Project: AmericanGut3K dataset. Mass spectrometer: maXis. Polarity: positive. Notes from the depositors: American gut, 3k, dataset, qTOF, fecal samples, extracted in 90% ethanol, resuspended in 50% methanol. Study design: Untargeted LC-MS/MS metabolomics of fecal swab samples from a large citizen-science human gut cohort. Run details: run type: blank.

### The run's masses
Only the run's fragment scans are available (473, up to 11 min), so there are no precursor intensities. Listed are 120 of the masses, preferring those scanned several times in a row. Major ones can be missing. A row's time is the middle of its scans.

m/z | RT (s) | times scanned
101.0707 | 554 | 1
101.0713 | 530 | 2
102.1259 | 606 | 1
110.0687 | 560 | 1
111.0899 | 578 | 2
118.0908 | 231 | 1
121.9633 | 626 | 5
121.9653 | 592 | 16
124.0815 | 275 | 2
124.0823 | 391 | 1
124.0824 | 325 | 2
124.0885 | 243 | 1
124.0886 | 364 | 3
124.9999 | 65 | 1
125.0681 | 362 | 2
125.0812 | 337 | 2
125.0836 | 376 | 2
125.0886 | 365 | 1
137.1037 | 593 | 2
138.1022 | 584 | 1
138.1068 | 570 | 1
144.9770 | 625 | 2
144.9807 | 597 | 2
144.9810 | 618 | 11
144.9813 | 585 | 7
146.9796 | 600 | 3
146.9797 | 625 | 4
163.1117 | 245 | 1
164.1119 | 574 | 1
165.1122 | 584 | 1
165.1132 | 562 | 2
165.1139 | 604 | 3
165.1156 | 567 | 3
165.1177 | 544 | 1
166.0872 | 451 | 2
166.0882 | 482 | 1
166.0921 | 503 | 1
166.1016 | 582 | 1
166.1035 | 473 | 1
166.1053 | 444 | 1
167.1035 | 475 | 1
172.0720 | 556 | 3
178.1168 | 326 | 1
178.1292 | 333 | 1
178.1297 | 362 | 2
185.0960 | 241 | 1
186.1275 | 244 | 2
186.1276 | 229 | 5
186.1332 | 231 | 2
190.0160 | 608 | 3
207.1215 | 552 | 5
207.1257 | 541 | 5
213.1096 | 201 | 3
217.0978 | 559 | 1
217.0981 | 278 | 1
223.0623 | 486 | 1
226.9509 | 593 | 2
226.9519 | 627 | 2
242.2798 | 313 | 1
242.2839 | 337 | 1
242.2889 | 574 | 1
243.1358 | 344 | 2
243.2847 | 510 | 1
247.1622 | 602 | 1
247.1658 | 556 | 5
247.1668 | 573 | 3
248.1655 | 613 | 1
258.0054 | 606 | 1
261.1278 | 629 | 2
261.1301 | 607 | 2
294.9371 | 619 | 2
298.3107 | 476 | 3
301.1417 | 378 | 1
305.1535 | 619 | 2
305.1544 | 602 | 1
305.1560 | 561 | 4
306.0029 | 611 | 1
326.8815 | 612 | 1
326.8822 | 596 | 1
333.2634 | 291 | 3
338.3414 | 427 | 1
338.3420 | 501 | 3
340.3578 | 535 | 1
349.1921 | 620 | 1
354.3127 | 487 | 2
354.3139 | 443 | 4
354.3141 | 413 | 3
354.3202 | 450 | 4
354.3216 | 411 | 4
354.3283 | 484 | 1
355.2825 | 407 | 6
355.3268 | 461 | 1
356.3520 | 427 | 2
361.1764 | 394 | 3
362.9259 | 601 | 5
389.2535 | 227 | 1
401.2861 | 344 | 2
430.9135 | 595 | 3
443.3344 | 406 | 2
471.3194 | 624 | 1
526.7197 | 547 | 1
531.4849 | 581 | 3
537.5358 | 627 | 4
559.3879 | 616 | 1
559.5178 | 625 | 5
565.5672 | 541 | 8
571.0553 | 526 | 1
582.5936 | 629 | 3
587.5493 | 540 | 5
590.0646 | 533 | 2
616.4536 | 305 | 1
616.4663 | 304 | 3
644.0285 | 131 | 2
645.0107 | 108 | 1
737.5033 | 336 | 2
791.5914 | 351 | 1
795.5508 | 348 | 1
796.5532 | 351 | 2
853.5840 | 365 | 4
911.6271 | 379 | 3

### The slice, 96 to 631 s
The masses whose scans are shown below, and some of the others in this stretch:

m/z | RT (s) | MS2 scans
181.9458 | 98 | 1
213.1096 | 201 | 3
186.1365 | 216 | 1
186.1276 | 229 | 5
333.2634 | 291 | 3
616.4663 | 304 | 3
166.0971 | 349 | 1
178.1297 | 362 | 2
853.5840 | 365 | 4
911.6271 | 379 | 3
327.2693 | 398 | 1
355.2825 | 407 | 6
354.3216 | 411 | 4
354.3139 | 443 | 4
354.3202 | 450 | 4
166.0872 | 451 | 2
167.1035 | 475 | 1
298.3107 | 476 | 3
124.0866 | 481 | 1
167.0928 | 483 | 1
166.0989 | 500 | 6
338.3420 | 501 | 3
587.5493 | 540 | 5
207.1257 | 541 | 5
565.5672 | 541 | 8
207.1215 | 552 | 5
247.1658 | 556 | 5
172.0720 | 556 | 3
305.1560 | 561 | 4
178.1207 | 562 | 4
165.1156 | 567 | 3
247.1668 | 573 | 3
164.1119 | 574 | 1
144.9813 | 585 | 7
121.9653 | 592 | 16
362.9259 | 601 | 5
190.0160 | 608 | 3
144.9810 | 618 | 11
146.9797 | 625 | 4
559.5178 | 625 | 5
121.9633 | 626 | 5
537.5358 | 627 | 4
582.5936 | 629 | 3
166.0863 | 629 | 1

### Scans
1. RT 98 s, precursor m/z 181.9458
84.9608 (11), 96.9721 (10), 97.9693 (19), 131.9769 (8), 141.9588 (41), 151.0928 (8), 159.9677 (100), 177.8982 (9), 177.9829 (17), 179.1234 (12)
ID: Reads as inorganic or metal-containing ion.

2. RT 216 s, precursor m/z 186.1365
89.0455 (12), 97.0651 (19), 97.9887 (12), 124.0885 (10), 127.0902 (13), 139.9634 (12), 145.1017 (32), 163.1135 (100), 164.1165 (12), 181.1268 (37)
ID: Not annotated.

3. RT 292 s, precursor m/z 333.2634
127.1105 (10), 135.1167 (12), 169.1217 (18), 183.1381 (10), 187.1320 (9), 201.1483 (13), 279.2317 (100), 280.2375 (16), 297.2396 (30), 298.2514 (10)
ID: Likely formula C18H36O5 ([M+H]+, ion C18H37O5+). Class: Fatty Acyls.
Candidates for C18H36O5 [M+H]+, with the chance of each:
10,11,12-trihydroxyoctadecanoic acid, CCCCCCC(O)C(O)C(O)CCCCCCCCC(=O)O: 9%
9,11,12-trihydroxyoctadecanoic acid, CCCCCCC(O)C(O)CC(O)CCCCCCCC(=O)O: 4%
9,10,12-trihydroxyoctadecanoic acid, CCCCCCC(O)CC(O)C(O)CCCCCCCC(=O)O: 4%
Isophloionolic acid, O=C(O)CCCCCCCC(O)C(O)CCCCCCCCO: 3%
not listed: 80%
Peak assignments:
127.1105 = C8H15O+
135.1167 = C10H15+
169.1217 = C10H17O2+
183.1381 = C11H19O2+
187.1320 = C10H19O3+
201.1483 = C11H21O3+
279.2317 = C18H31O2+ loss of 3 H2O

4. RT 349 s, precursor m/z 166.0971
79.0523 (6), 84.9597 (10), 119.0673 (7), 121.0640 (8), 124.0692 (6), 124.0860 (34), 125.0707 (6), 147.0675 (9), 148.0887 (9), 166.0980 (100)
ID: Ion formula probably C8H12N3O+.

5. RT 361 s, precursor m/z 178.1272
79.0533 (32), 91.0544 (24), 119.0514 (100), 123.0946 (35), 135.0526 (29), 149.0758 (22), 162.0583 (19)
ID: Not annotated.

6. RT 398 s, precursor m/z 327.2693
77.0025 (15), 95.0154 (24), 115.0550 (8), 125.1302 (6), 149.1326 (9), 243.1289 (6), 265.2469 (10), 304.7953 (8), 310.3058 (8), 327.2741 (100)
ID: Fragments with one fitting formula: 149.1326 C11H17+, 115.0550 C9H7+.

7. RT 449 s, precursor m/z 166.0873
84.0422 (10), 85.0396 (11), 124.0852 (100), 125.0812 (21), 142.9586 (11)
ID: No confident match or formula.

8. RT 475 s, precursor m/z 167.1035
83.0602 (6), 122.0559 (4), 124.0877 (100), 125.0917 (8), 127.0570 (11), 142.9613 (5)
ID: No confident match or formula.

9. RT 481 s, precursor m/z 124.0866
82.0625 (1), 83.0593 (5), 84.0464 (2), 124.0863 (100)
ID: Ion formula C6H10N3+; adduct and structure open.
Peak assignments:
83.0593 = C4H7N2+ loss of C2H3N
124.0863 = C6H10N3+ (precursor)

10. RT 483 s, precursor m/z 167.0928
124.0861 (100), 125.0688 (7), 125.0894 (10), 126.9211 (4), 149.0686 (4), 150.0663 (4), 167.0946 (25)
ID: Likely formula C7H10N4O ([M+H]+, ion C7H11N4O+). A better scan would help confirm this.
Candidates for C7H10N4O [M+H]+, with the chance of each:
(2,6-dimethylpyrimidin-4-yl)urea, Cc1cc(NC(N)=O)nc(C)n1: 21%
not listed: 79%
Peak assignments:
124.0861 = C6H10N3+ loss of HNCO

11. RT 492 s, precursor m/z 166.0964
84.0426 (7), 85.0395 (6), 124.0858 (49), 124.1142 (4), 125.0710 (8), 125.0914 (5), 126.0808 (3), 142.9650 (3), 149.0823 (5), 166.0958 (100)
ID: Likely formula C8H11N3O ([M+H]+, ion C8H12N3O+).
Candidates for C8H11N3O [M+H]+, with the chance of each:
CC(=O)Nc1cnc(C)nc1C (in silico): 7%
N-(2,5-dimethylpyrimidin-4-yl)acetamide, CC(=O)Nc1nc(C)ncc1C (in silico): 7%
N-(4,6-dimethylpyrimidin-2-yl)acetamide, CC(=O)Nc1nc(C)cc(C)n1: 6%
1-(4,6-dimethyl-1,3,5-triazin-2-yl)propan-2-one, CC(=O)Cc1nc(C)nc(C)n1: 6%
N-(2,6-dimethylpyrimidin-4-yl)acetamide, CC(=O)Nc1cc(C)nc(C)n1 (in silico): 3%
not listed: 71%
Peak assignments:
85.0395 = C3H5N2O+ loss of C5H7N
124.0858 = C6H10N3+ loss of C2H2O
125.0710 = C6H9N2O+ loss of C2H3N
166.0958 = C8H12N3O+ (precursor)

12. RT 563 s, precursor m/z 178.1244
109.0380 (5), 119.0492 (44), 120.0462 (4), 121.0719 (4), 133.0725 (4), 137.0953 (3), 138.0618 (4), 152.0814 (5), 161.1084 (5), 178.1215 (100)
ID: Ion formula C11H16NO+; adduct and structure open.
Peak assignments:
119.0492 = C8H7O+ loss of C3H9N
137.0953 = C9H13O+ loss of C2H3N
178.1215 = C11H16NO+ (precursor)

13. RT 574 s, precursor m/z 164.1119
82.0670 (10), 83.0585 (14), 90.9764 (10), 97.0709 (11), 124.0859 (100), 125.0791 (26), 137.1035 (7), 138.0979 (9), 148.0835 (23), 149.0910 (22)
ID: Unassigned.

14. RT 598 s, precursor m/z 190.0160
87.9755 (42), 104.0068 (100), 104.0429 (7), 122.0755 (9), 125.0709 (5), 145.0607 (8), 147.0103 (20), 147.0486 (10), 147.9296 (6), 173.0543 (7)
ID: Mass differences fit HNCO to 147.0103.

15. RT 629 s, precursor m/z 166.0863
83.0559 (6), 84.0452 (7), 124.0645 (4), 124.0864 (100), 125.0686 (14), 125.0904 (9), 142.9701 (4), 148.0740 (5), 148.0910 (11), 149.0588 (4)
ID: Ion formula probably C9H12NO2+. A better scan would help confirm this.

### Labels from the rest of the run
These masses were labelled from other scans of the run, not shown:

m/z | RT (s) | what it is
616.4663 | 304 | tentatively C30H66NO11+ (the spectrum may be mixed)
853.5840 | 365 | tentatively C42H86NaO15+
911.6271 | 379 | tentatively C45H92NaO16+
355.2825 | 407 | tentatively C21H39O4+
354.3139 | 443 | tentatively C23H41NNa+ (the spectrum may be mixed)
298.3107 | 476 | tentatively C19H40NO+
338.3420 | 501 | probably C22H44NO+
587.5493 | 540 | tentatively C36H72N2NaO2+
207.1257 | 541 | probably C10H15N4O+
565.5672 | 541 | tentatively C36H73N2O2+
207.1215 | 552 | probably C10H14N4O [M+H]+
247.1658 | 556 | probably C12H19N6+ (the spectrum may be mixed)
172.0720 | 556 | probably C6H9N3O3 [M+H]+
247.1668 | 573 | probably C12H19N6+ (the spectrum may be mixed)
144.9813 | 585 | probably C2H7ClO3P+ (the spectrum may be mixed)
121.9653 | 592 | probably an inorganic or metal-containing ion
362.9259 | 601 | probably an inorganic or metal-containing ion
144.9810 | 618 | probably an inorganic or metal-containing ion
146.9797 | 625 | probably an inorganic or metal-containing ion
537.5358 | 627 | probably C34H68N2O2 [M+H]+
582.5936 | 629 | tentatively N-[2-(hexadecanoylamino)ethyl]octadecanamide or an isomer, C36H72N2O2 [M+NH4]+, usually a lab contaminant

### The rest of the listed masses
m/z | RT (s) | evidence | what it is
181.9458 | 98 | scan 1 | probably an inorganic or metal-containing ion
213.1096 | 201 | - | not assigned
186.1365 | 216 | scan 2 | not assigned
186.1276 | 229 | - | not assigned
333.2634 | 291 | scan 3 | probably C18H36O5 [M+H]+
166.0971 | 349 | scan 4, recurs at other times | tentatively C8H12N3O+ (perhaps background, or a peak's tail)
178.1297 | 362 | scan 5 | not assigned
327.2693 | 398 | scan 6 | not assigned
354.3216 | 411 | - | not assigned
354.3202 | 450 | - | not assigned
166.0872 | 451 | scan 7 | not assigned
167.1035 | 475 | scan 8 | not assigned
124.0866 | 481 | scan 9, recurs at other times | C6H10N3+ (perhaps background, or a peak's tail)
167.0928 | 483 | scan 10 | probably C7H10N4O [M+H]+
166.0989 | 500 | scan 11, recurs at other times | probably C8H11N3O [M+H]+ (perhaps background, or a peak's tail)
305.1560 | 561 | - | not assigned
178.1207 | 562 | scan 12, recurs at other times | C11H16NO+ (perhaps background, or a peak's tail)
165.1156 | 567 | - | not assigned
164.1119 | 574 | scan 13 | not assigned
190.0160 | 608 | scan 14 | not assigned
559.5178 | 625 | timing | probably [M+Na]+ of the molecule that gives 537.5358 (C34H68N2O2)
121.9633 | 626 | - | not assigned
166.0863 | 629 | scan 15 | tentatively C9H12NO2+

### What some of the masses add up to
- At 627 s, 2 masses probably come from one molecule, C34H68N2O2: 537.5358 [M+H]+ and 559.5178 [M+Na]+.